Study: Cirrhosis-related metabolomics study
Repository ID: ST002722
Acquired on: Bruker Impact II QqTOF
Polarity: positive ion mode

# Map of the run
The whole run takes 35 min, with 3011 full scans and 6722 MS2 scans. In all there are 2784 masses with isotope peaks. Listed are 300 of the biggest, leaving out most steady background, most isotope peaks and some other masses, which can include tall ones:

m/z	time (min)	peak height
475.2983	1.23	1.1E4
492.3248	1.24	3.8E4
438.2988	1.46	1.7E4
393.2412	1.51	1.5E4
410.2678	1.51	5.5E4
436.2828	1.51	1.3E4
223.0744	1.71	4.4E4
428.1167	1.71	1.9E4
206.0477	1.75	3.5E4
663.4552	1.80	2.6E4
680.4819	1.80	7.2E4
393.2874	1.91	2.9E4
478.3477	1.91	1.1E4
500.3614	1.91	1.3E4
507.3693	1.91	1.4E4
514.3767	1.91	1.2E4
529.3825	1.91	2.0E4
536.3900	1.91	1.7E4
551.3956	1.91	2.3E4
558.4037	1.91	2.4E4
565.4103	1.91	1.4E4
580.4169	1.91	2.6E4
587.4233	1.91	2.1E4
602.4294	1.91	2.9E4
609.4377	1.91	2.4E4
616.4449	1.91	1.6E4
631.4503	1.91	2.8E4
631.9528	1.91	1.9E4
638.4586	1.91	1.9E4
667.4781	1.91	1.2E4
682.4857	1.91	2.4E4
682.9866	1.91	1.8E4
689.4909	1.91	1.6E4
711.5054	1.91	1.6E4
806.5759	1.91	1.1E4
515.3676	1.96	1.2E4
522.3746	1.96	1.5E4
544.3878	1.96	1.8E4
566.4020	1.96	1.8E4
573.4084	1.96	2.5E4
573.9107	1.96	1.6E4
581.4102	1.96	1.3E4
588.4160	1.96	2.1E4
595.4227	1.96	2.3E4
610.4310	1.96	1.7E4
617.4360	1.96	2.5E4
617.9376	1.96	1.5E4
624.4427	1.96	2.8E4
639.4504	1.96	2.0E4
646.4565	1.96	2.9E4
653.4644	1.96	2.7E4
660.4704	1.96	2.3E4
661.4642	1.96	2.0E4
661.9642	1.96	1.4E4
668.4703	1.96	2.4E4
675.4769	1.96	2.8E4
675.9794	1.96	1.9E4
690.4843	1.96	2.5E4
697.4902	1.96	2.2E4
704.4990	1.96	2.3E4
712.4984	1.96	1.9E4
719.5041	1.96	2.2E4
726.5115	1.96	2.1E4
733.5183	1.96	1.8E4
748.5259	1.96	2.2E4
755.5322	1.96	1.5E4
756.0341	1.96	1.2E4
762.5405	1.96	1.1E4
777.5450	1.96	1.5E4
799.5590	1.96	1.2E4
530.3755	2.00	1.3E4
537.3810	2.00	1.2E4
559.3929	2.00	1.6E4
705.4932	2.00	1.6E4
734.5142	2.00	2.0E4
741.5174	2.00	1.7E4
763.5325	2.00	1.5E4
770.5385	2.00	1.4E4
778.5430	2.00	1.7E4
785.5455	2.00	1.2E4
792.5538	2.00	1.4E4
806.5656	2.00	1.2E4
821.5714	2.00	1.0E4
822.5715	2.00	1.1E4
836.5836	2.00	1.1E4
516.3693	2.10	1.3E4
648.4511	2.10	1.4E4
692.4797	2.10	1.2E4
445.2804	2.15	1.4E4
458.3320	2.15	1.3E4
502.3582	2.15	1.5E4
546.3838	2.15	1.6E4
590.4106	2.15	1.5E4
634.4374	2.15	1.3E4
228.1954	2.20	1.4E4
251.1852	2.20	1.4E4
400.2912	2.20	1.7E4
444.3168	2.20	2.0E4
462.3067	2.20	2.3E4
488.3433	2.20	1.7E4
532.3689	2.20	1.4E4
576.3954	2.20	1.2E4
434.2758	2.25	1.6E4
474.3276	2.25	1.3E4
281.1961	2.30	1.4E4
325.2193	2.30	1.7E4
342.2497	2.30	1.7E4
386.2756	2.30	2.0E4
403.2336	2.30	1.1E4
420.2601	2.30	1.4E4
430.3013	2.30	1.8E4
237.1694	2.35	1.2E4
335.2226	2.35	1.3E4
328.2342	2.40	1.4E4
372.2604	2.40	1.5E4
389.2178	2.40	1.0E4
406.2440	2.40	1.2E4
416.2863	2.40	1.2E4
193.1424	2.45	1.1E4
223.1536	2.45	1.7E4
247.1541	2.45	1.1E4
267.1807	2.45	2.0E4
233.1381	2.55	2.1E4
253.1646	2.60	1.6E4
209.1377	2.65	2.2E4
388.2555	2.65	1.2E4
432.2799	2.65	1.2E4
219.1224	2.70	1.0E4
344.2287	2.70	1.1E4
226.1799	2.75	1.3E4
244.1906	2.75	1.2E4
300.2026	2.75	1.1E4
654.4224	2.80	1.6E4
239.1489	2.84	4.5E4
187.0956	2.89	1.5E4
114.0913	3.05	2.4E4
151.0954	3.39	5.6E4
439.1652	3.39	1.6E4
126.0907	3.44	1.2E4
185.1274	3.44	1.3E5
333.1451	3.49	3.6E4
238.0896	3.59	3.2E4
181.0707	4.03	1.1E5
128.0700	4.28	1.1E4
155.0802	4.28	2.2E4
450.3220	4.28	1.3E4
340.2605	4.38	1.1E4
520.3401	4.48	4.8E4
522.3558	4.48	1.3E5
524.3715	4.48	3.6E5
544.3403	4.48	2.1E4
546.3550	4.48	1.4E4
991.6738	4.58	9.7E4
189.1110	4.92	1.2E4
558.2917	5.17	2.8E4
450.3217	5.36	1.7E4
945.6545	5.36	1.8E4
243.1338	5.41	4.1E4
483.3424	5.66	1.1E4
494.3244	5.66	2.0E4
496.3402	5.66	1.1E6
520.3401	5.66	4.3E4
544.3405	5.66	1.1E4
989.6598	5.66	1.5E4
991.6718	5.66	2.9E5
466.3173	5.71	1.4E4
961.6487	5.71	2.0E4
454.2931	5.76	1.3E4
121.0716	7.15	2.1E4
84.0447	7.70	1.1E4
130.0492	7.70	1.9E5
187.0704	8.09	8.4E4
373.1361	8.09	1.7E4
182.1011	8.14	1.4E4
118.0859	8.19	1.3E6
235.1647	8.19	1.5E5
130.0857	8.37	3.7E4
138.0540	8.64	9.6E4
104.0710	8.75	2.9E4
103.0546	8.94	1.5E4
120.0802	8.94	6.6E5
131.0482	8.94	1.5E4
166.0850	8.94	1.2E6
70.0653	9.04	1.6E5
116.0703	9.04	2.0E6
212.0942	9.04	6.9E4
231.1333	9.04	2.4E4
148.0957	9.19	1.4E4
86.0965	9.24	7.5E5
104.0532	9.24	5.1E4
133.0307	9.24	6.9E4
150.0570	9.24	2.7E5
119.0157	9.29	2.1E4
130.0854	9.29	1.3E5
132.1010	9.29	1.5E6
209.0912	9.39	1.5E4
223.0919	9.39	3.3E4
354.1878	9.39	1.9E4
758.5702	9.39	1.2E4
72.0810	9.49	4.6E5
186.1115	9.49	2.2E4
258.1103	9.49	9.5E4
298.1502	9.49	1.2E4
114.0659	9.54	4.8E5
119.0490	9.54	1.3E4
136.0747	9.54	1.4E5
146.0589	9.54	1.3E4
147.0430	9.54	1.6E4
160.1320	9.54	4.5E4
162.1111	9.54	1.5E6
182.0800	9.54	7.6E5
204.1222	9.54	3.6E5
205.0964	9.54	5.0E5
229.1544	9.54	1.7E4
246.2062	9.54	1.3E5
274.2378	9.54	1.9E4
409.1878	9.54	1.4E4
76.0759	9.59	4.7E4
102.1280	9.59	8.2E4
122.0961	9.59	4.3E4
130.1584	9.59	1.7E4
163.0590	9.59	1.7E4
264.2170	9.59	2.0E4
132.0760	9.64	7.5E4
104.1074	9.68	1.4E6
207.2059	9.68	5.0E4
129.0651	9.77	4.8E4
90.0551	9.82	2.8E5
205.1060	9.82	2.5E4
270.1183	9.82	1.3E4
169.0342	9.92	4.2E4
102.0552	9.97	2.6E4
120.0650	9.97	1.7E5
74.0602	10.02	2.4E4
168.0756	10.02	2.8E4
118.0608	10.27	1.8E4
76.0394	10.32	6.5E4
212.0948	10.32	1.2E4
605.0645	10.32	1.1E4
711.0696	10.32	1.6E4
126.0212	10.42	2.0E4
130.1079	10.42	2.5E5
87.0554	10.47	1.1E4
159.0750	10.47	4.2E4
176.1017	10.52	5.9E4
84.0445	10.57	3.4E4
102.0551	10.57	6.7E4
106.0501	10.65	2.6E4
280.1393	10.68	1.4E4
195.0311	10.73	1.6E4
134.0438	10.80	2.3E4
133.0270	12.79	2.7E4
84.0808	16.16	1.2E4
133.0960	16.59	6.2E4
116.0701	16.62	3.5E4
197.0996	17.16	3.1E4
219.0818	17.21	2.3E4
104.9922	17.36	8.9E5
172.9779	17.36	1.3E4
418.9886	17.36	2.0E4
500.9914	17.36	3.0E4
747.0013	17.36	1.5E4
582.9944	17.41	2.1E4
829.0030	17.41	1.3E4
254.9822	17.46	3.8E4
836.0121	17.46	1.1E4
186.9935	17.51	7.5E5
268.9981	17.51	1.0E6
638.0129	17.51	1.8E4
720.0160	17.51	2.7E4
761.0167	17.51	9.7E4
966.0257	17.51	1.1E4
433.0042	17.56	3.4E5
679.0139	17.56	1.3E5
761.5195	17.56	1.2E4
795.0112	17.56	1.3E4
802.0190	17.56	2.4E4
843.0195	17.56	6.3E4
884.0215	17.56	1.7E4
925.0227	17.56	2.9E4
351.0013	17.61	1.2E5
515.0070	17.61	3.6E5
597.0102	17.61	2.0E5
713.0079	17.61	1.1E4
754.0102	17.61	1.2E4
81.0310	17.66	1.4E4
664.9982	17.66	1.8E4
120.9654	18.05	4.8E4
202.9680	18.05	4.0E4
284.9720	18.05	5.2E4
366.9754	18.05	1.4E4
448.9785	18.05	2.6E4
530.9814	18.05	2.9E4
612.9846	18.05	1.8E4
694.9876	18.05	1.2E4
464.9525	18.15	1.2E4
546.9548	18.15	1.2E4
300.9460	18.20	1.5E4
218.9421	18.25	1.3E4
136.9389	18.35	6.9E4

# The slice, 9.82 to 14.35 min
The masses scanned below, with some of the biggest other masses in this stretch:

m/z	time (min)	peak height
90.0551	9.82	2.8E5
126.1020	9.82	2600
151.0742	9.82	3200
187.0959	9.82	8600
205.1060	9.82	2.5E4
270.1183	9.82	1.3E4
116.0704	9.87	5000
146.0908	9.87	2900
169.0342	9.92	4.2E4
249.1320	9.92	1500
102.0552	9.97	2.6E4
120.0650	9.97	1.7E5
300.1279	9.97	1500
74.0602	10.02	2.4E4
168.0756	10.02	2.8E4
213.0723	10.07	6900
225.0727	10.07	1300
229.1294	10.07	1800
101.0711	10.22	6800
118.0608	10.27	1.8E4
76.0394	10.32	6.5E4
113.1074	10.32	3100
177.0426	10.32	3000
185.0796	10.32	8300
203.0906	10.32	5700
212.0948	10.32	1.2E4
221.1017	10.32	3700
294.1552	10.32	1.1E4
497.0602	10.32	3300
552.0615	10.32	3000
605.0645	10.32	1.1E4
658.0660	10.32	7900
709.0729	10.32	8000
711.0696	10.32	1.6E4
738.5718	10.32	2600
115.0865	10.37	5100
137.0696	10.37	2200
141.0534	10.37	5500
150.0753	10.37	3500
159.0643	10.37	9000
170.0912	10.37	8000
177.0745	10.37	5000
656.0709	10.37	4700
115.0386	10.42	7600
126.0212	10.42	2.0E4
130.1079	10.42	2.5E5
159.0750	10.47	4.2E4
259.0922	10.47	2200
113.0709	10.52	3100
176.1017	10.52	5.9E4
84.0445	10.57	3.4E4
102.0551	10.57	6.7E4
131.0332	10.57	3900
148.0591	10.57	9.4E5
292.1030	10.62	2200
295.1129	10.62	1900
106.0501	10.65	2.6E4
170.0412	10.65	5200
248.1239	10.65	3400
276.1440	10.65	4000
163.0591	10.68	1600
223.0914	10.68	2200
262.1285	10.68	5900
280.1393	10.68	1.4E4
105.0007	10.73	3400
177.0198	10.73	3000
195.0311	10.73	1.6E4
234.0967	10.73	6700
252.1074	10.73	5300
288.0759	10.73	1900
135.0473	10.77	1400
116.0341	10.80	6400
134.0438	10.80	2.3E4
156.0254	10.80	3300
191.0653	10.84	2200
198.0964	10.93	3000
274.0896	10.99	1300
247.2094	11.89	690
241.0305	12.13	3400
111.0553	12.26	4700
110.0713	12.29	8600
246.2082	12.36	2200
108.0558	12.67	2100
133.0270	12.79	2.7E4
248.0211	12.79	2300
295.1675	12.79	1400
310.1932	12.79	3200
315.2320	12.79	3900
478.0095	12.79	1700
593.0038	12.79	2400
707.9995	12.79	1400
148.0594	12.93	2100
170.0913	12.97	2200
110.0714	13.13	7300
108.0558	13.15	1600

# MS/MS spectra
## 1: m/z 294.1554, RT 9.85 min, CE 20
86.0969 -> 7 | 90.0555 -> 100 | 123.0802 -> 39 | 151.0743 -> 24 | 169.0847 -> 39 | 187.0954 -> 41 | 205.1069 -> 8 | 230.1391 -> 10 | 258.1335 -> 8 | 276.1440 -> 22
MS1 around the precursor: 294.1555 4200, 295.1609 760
Ion formula probably C12H24NO7+. (p = 0.59)

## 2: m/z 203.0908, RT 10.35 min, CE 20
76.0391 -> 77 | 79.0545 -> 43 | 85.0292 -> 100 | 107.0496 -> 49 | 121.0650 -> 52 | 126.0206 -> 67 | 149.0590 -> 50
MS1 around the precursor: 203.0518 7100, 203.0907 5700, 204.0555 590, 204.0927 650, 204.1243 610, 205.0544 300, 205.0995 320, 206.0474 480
Composition C9H15O5+; not identified further. This ion alone may not settle the call. (p = 0.96)

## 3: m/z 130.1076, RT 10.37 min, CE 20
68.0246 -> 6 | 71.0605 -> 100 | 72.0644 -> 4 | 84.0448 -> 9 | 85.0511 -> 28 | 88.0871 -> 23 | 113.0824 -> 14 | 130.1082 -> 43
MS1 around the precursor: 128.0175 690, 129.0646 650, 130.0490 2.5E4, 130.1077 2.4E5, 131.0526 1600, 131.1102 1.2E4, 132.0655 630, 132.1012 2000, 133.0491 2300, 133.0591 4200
Peaks explained: 113.0824 C4H9N4+, 88.0871 C3H10N3+, 71.0605 C3H7N2+. Ion C4H12N5+, likely [M+H]+ of C4H11N5; structure open. (p = 0.99) Class: Organonitrogen compounds.

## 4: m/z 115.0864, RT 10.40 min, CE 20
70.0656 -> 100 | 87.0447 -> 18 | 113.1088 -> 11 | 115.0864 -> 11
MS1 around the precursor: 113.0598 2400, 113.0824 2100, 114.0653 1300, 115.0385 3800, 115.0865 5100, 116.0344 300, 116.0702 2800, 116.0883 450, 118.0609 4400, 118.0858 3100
Composition C5H11N2O+; not identified further. Possibly formed in the source. (p = 1.00)

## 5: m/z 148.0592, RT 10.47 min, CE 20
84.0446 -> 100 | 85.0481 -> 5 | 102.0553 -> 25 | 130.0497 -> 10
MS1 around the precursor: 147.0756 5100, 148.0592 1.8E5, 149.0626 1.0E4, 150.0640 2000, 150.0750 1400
Assigned product ions: 130.0497 C5H8NO3+, 102.0553 C4H8NO2+, 84.0446 C4H6NO+. C5H9NO4, seen as [M+H]+; assigned to glutamic acid, NC(CCC(=O)O)C(=O)O. (p = 0.94).
Possible structures for C5H9NO4 [M+H]+ (probability):
glutamic acid, NC(CCC(=O)O)C(=O)O: 0.94
something else: 0.06

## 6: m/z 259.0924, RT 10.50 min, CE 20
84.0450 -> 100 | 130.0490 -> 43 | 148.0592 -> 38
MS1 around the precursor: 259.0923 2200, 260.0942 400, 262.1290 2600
Peaks explained: 148.0592 C5H10NO4+, 130.0490 C5H8NO3+, 84.0450 C4H6NO+. Composition C10H15N2O6+; not identified further. (p = 1.00). Class: Carboxylic acids and derivatives.
Possible structures (probability):
.gamma.-Glutamyl-L-glutamic Acid, NC(CCC(=O)NC(CCC(=O)O)C(=O)O)C(=O)O as [M+H-H2O]+: 0.16
PyroGlu-Glu, O=C(O)CCC(NC(=O)C1CCC(=O)N1)C(=O)O as [M+H]+: 0.10
something else: 0.74

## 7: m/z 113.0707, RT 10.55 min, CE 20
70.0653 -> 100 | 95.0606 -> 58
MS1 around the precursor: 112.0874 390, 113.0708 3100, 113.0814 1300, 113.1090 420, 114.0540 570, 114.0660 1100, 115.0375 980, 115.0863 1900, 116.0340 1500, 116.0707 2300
Composition C5H9N2O+; not identified further. Possibly formed in the source. (p = 0.97)

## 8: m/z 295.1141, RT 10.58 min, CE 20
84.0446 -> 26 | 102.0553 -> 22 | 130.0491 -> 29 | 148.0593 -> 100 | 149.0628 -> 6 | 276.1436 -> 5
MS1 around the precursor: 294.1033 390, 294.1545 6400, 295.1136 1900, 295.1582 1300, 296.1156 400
Elutes with scan 5, and the two masses fit one molecule, C5H9NO4, as [M+H]+ there and [2M+H]+ here. That would make the ion C10H19N2O8+.

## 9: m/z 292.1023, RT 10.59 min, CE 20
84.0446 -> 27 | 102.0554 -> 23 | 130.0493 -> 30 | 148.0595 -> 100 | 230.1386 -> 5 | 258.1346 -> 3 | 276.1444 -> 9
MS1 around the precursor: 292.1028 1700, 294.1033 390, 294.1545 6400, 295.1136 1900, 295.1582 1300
Ion formula probably C11H18NO8+. This ion alone may not settle the call. (p = 0.88)

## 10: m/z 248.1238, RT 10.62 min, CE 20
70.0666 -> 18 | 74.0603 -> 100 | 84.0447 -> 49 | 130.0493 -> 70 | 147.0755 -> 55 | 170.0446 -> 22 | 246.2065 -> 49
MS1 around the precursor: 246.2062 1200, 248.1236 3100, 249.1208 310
Ion C9H18N3O5+, likely [M+H]+ of C9H17N3O5; structure open. (p = 0.98). Class: Carboxylic acids and derivatives.
Possible structures for C9H17N3O5 [M+H]+ (probability):
H-thr-gln-oh, CC(O)C(N)C(=O)NC(CCC(N)=O)C(=O)O: 0.42
something else: 0.58

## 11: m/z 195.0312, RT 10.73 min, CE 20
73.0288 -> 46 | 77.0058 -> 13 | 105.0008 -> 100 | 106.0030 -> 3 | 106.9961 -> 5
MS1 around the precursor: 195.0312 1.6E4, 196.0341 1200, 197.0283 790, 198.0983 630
Ion C6H11O5S+, likely [M+H]+ of C6H10O5S; structure open. (p = 0.97).
Possible structures for C6H10O5S [M+H]+ (probability):
3-(2-carboxyethylsulfinyl)propanoic acid, O=C(O)CCS(=O)CCC(=O)O: 0.41
something else: 0.59

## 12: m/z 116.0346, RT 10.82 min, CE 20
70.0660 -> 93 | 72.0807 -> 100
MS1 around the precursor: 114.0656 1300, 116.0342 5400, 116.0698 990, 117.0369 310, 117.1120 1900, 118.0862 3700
Composition C4H6NO3+; not identified further. This ion alone may not settle the call. Some main peaks are unassigned, so the spectrum may be mixed.

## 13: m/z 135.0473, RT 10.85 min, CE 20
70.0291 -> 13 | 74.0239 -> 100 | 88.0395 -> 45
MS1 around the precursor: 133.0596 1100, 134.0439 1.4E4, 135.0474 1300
[M+H]+ of C4H7NO4, probably Aspartic acid, NC(CC(=O)O)C(=O)O. (p = 0.84) Class: Carboxylic acids and derivatives. The selected precursor is its M+1 isotope peak.

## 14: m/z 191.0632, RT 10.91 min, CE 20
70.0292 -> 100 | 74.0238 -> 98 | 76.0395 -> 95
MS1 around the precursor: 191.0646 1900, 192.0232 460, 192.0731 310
Tentatively H-ASP(GLY-OH)-OH, NC(CC(=O)NCC(=O)O)C(=O)O (C6H10N2O5, [M+H]+). (p = 0.57).
Possible structures for C6H10N2O5 [M+H]+ (probability):
H-ASP(GLY-OH)-OH, NC(CC(=O)NCC(=O)O)C(=O)O: 0.57
NC(CC(=O)O)C(=O)NCC(=O)O: 0.08
something else: 0.35

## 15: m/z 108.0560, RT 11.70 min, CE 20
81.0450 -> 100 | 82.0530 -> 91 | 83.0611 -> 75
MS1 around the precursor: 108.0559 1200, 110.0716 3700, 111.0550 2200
Composition C5H6N3+; not identified further. (p = 0.99)

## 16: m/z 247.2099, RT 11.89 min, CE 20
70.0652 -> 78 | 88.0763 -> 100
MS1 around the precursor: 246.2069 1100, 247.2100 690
Ion formula probably C13H28NO3+. The selected precursor is its M+1 isotope peak. (p = 0.87)

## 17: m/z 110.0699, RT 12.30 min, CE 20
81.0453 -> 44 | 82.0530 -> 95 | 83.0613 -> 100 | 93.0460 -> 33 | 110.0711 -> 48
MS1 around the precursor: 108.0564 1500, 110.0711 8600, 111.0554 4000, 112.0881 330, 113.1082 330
Ion C5H8N3+, likely [M+H]+ of C5H7N3; structure open. (p = 0.97)

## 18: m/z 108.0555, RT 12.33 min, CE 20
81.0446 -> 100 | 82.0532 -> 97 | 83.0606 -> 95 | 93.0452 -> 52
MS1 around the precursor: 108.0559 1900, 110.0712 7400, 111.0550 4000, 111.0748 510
Composition C5H6N3+; not identified further. This scan alone may not settle the call. (p = 0.97)

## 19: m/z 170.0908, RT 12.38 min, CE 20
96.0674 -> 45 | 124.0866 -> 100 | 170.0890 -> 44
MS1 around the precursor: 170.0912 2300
Ion C7H12N3O2+, likely [M+H]+ of C7H11N3O2; structure open. (p = 0.92). Class: Carboxylic acids and derivatives. This scan alone may not settle the call.
Possible structures for C7H11N3O2 [M+H]+ (probability):
1-Methyl-L-histidine, Cn1cnc(CC(N)C(=O)O)c1: 0.44
3-methylhistidine, Cn1cncc1CC(N)C(=O)O: 0.18
something else: 0.38

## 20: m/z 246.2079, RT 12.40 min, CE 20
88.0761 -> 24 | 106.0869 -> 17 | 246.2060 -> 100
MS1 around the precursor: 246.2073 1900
Composition C13H28NO3+; not identified further. This scan alone may not settle the call. (p = 0.96)

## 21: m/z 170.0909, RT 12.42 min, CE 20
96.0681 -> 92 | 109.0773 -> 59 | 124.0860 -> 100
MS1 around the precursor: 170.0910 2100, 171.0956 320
Ion C7H12N3O2+, likely [M+H]+ of C7H11N3O2; structure open. (p = 0.93). Class: Carboxylic acids and derivatives. This scan alone may not settle the call.
Possible structures for C7H11N3O2 [M+H]+ (probability):
1-Methyl-L-histidine, Cn1cnc(CC(N)C(=O)O)c1: 0.36
3-methylhistidine, Cn1cncc1CC(N)C(=O)O: 0.26
something else: 0.38

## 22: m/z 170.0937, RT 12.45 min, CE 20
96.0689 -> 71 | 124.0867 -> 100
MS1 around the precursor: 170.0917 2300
Ion C7H12N3O2+, likely [M+H]+ of C7H11N3O2; structure open. (p = 0.98).
Possible structures for C7H11N3O2 [M+H]+ (probability):
1-Methyl-L-histidine, Cn1cnc(CC(N)C(=O)O)c1: 0.28
3-methylhistidine, Cn1cncc1CC(N)C(=O)O: 0.20
something else: 0.52

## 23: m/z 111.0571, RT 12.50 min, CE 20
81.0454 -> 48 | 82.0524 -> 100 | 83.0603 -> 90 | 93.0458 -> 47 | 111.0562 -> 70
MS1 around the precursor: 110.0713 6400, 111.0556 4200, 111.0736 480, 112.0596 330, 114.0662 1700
Ion C5H7N2O+, likely [M+H]+ of C5H6N2O; structure open. (p = 0.88). Class: Azoles.
Possible structures for C5H6N2O [M+H]+ (probability):
Imidazole-4-acetaldehyde, O=CCc1c[nH]cn1: 0.48
something else: 0.52

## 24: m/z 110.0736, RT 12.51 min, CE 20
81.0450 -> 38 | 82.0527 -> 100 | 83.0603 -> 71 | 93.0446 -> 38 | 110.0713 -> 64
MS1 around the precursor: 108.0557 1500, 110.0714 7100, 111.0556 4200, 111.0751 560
Fragments: 83.0603 C4H7N2+, 81.0450 C4H5N2+. Ion C5H8N3+, likely [M+H]+ of C5H7N3; structure open. (p = 0.80)

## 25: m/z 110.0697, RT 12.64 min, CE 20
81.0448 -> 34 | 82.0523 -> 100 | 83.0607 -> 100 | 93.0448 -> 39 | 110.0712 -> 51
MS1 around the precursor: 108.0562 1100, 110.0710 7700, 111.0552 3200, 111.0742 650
Assigned ions: 93.0448 C5H5N2+, 83.0607 C4H7N2+. Ion C5H8N3+, likely [M+H]+ of C5H7N3; structure open. (p = 0.97)

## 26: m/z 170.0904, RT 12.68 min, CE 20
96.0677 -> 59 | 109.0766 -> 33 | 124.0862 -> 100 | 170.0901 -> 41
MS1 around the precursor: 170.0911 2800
Ion C7H12N3O2+, likely [M+H]+ of C7H11N3O2; structure open. (p = 0.93). Class: Carboxylic acids and derivatives. This scan alone may not settle the call.
Possible structures for C7H11N3O2 [M+H]+ (probability):
1-Methyl-L-histidine, Cn1cnc(CC(N)C(=O)O)c1: 0.36
3-methylhistidine, Cn1cncc1CC(N)C(=O)O: 0.26
something else: 0.38

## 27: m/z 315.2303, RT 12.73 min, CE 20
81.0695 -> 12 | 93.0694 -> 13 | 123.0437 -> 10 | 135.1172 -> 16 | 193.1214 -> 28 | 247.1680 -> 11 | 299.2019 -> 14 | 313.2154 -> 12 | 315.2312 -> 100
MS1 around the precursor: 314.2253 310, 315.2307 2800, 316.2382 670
Assigned product ions: 299.2019 C20H27O2+, 193.1214 C12H17O2+, 135.1172 C10H15+, 93.0694 C7H9+. Ion C21H31O2+, likely [M+H]+ of C21H30O2; structure open. (p = 0.90)

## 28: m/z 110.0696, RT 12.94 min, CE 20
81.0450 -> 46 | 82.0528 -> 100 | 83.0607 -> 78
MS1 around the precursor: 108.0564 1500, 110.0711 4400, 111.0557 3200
Assigned product ions: 83.0607 C4H7N2+, 81.0450 C4H5N2+. Ion C5H8N3+, likely [M+H]+ of C5H7N3; structure open. (p = 0.87)

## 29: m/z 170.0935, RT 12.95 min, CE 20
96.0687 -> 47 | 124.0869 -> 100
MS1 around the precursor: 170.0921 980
Ion C7H12N3O2+, likely [M+H]+ of C7H11N3O2; structure open. This scan alone may not settle the call. (p = 0.92).
Possible structures for C7H11N3O2 [M+H]+ (probability):
1-Methyl-L-histidine, Cn1cnc(CC(N)C(=O)O)c1: 0.44
3-methylhistidine, Cn1cncc1CC(N)C(=O)O: 0.18
something else: 0.38

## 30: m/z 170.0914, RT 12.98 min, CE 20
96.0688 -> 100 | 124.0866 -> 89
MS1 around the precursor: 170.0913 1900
Ion C7H12N3O2+, likely [M+H]+ of C7H11N3O2; structure open. (p = 0.98).
Possible structures for C7H11N3O2 [M+H]+ (probability):
1-Methyl-L-histidine, Cn1cnc(CC(N)C(=O)O)c1: 0.28
3-methylhistidine, Cn1cncc1CC(N)C(=O)O: 0.20
something else: 0.52

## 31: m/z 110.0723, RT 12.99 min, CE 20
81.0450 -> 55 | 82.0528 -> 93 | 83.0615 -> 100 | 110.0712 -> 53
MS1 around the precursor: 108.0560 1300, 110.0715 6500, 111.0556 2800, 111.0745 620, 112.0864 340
Peaks explained: 83.0615 C4H7N2+, 81.0450 C4H5N2+. Ion C5H8N3+, likely [M+H]+ of C5H7N3; structure open. (p = 0.85)

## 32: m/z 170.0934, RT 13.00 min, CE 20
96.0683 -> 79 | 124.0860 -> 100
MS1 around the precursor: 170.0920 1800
Ion C7H12N3O2+, likely [M+H]+ of C7H11N3O2; structure open. (p = 0.98). Class: Carboxylic acids and derivatives.
Possible structures for C7H11N3O2 [M+H]+ (probability):
1-Methyl-L-histidine, Cn1cnc(CC(N)C(=O)O)c1: 0.28
3-methylhistidine, Cn1cncc1CC(N)C(=O)O: 0.20
something else: 0.52

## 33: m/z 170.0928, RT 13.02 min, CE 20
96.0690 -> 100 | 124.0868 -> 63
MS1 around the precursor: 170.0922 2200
Ion C7H12N3O2+, likely [M+H]+ of C7H11N3O2; structure open. This scan alone may not settle the call. (p = 0.92).
Possible structures for C7H11N3O2 [M+H]+ (probability):
1-Methyl-L-histidine, Cn1cnc(CC(N)C(=O)O)c1: 0.44
3-methylhistidine, Cn1cncc1CC(N)C(=O)O: 0.18
something else: 0.38

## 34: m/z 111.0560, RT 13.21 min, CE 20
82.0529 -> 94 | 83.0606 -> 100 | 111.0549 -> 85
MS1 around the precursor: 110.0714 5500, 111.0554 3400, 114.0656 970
[M+H]+ of C5H6N2O, probably Imidazole-4-acetaldehyde, O=CCc1c[nH]cn1. (p = 0.74). Class: Azoles.
Possible structures for C5H6N2O [M+H]+ (probability):
Imidazole-4-acetaldehyde, O=CCc1c[nH]cn1: 0.74
something else: 0.26

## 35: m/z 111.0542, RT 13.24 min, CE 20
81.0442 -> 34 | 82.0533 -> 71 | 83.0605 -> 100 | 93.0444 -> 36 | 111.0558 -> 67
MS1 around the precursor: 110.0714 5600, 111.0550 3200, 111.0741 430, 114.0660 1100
[M+H]+ of C5H6N2O, probably Imidazole-4-acetaldehyde, O=CCc1c[nH]cn1. (p = 0.78). Class: Azoles. This scan alone may not settle the call.
Possible structures for C5H6N2O [M+H]+ (probability):
Imidazole-4-acetaldehyde, O=CCc1c[nH]cn1: 0.78
something else: 0.22

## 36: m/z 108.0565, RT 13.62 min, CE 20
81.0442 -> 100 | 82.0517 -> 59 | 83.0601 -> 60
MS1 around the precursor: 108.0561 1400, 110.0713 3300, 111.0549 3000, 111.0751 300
Composition C5H6N3+; not identified further. (p = 0.99)

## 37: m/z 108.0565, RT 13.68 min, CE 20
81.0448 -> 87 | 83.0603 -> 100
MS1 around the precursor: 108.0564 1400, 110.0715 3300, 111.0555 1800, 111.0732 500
Composition C5H6N3+; not identified further. This scan alone may not settle the call. Some main peaks are unassigned, so the spectrum may be mixed.

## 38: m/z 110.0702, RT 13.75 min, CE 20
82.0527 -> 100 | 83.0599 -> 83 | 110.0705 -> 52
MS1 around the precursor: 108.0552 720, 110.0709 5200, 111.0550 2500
Ion C5H8N3+, likely [M+H]+ of C5H7N3; structure open. This scan alone may not settle the call. (p = 0.91)

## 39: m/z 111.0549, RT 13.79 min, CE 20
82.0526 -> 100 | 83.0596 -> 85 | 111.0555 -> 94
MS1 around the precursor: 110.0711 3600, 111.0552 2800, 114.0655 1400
[M+H]+ of C5H6N2O, probably Imidazole-4-acetaldehyde, O=CCc1c[nH]cn1. (p = 0.82). Class: Azoles.
Possible structures for C5H6N2O [M+H]+ (probability):
Imidazole-4-acetaldehyde, O=CCc1c[nH]cn1: 0.82
something else: 0.18

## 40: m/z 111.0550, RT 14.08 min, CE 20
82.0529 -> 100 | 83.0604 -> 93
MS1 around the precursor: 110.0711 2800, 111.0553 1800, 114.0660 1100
[M+H]+ of C5H6N2O, probably Imidazole-4-acetaldehyde, O=CCc1c[nH]cn1. (p = 0.82). Class: Azoles.
Possible structures for C5H6N2O [M+H]+ (probability):
Imidazole-4-acetaldehyde, O=CCc1c[nH]cn1: 0.82
something else: 0.18

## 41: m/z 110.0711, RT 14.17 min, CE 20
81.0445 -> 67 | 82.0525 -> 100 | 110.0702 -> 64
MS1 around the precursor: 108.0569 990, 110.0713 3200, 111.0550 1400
Ion C5H8N3+, likely [M+H]+ of C5H7N3; structure open. (p = 0.98)

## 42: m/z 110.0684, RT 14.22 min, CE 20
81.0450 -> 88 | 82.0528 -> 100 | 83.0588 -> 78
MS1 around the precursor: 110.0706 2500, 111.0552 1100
Ion C5H8N3+, likely [M+H]+ of C5H7N3; structure open. (p = 0.87)

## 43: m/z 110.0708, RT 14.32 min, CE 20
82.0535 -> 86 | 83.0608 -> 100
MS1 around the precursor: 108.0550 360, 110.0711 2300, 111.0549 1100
Ion C5H8N3+, likely [M+H]+ of C5H7N3; structure open. This scan alone may not settle the call. (p = 0.81)

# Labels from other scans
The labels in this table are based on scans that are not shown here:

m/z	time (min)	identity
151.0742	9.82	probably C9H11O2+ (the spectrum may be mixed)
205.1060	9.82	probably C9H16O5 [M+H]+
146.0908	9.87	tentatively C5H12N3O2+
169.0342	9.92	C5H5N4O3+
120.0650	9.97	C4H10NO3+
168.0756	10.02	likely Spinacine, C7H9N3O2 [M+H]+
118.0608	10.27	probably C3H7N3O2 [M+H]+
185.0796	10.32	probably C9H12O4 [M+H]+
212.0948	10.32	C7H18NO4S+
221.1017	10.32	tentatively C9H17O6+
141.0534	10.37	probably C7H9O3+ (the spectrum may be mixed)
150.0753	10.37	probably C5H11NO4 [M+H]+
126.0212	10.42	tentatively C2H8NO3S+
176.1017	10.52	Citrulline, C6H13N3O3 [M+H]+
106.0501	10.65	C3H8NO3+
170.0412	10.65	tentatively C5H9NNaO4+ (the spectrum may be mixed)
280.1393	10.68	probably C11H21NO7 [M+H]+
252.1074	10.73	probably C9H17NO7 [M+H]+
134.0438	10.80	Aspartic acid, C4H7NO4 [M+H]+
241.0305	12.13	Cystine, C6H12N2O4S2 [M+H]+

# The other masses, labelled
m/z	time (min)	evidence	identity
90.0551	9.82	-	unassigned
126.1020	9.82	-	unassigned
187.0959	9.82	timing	probably [M+H-H2O]+ of the molecule that gives 205.1060 (C9H16O5)
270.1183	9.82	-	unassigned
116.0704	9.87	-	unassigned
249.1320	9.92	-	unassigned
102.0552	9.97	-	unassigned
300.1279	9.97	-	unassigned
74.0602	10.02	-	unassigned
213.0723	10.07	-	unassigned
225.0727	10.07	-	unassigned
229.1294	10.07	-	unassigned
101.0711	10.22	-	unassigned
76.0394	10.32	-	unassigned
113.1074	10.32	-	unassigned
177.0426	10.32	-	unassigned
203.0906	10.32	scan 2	probably C9H15O5+
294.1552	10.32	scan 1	tentatively C12H24NO7+
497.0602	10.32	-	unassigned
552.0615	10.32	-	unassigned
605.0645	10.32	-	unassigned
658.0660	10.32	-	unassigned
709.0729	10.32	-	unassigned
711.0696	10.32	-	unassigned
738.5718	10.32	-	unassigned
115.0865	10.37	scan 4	C5H11N2O+
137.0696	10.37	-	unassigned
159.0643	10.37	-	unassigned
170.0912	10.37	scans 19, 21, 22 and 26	probably C7H11N3O2 [M+H]+
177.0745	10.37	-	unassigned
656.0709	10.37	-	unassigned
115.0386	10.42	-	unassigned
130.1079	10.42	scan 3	probably C4H11N5 [M+H]+
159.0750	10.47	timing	probably [M+H-NH3]+ of the molecule that gives 176.1017 (Citrulline)
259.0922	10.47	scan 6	C10H15N2O6+
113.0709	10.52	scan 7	probably C5H9N2O+
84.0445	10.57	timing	probably an in-source fragment of the molecule that gives 148.0591 (glutamic acid)
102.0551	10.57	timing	probably an in-source fragment of the molecule that gives 148.0591 (glutamic acid)
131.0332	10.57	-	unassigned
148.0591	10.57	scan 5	glutamic acid, C5H9NO4 [M+H]+
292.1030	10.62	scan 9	tentatively C11H18NO8+
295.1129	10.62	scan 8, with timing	probably [2M+H]+ of the molecule that gives 148.0591 (glutamic acid)
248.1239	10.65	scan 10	probably C9H17N3O5 [M+H]+
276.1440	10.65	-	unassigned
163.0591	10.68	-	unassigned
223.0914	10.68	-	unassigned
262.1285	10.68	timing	probably [M+H-H2O]+ of the molecule that gives 280.1393 (C11H21NO7)
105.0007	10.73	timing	probably an in-source fragment of the molecule that gives 195.0311 (C6H10O5S)
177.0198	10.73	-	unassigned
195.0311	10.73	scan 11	probably C6H10O5S [M+H]+
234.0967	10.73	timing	probably [M+H-H2O]+ of the molecule that gives 252.1074 (C9H17NO7)
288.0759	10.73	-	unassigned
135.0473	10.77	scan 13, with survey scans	probably an isotope peak of 134.0438
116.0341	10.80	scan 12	probably C4H6NO3+ (the spectrum may be mixed)
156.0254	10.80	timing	probably [M+Na]+ of the molecule that gives 134.0438 (Aspartic acid)
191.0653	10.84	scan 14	tentatively H-ASP(GLY-OH)-OH, C6H10N2O5 [M+H]+
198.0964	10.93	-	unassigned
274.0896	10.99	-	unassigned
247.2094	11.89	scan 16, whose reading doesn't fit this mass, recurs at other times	unassigned (perhaps background, or a peak's tail)
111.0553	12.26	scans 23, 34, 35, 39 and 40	likely Imidazole-4-acetaldehyde, C5H6N2O [M+H]+
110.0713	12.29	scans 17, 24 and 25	probably C5H7N3 [M+H]+
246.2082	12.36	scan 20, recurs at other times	probably C13H28NO3+ (perhaps background, or a peak's tail)
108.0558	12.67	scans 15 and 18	C5H6N3+
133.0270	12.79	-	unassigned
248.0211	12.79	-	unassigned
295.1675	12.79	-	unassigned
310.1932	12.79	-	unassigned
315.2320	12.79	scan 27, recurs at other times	probably C21H30O2 [M+H]+ (perhaps background, or a peak's tail)
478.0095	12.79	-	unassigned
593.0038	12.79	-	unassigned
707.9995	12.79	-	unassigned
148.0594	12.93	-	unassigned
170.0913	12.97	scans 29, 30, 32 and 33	probably C7H11N3O2 [M+H]+
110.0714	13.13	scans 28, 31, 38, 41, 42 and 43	probably C5H7N3 [M+H]+
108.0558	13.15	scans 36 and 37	C5H6N3+

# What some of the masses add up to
- At 9.82 min, 2 masses probably come from one molecule, C9H16O5: 205.1060 [M+H]+ and 187.0959 [M+H-H2O]+.
- At 10.52 min, 2 masses probably come from one molecule, Citrulline (C6H13N3O3): 176.1017 [M+H]+ and 159.0750 [M+H-NH3]+.
- At 10.57 min, 4 masses probably come from one molecule, glutamic acid (C5H9NO4): 148.0591 [M+H]+, 295.1129 [2M+H]+, 84.0445 fragment and 102.0551 fragment.
- At 10.68 min, 2 masses probably come from one molecule, C11H21NO7: 280.1393 [M+H]+ and 262.1285 [M+H-H2O]+.
- At 10.73 min, 2 masses probably come from one molecule, C6H10O5S: 195.0311 [M+H]+ and 105.0007 fragment.
- At 10.73 min, 2 masses probably come from one molecule, C9H17NO7: 252.1074 [M+H]+ and 234.0967 [M+H-H2O]+.
- At 10.80 min, 2 masses probably come from one molecule, Aspartic acid (C4H7NO4): 134.0438 [M+H]+ and 156.0254 [M+Na]+.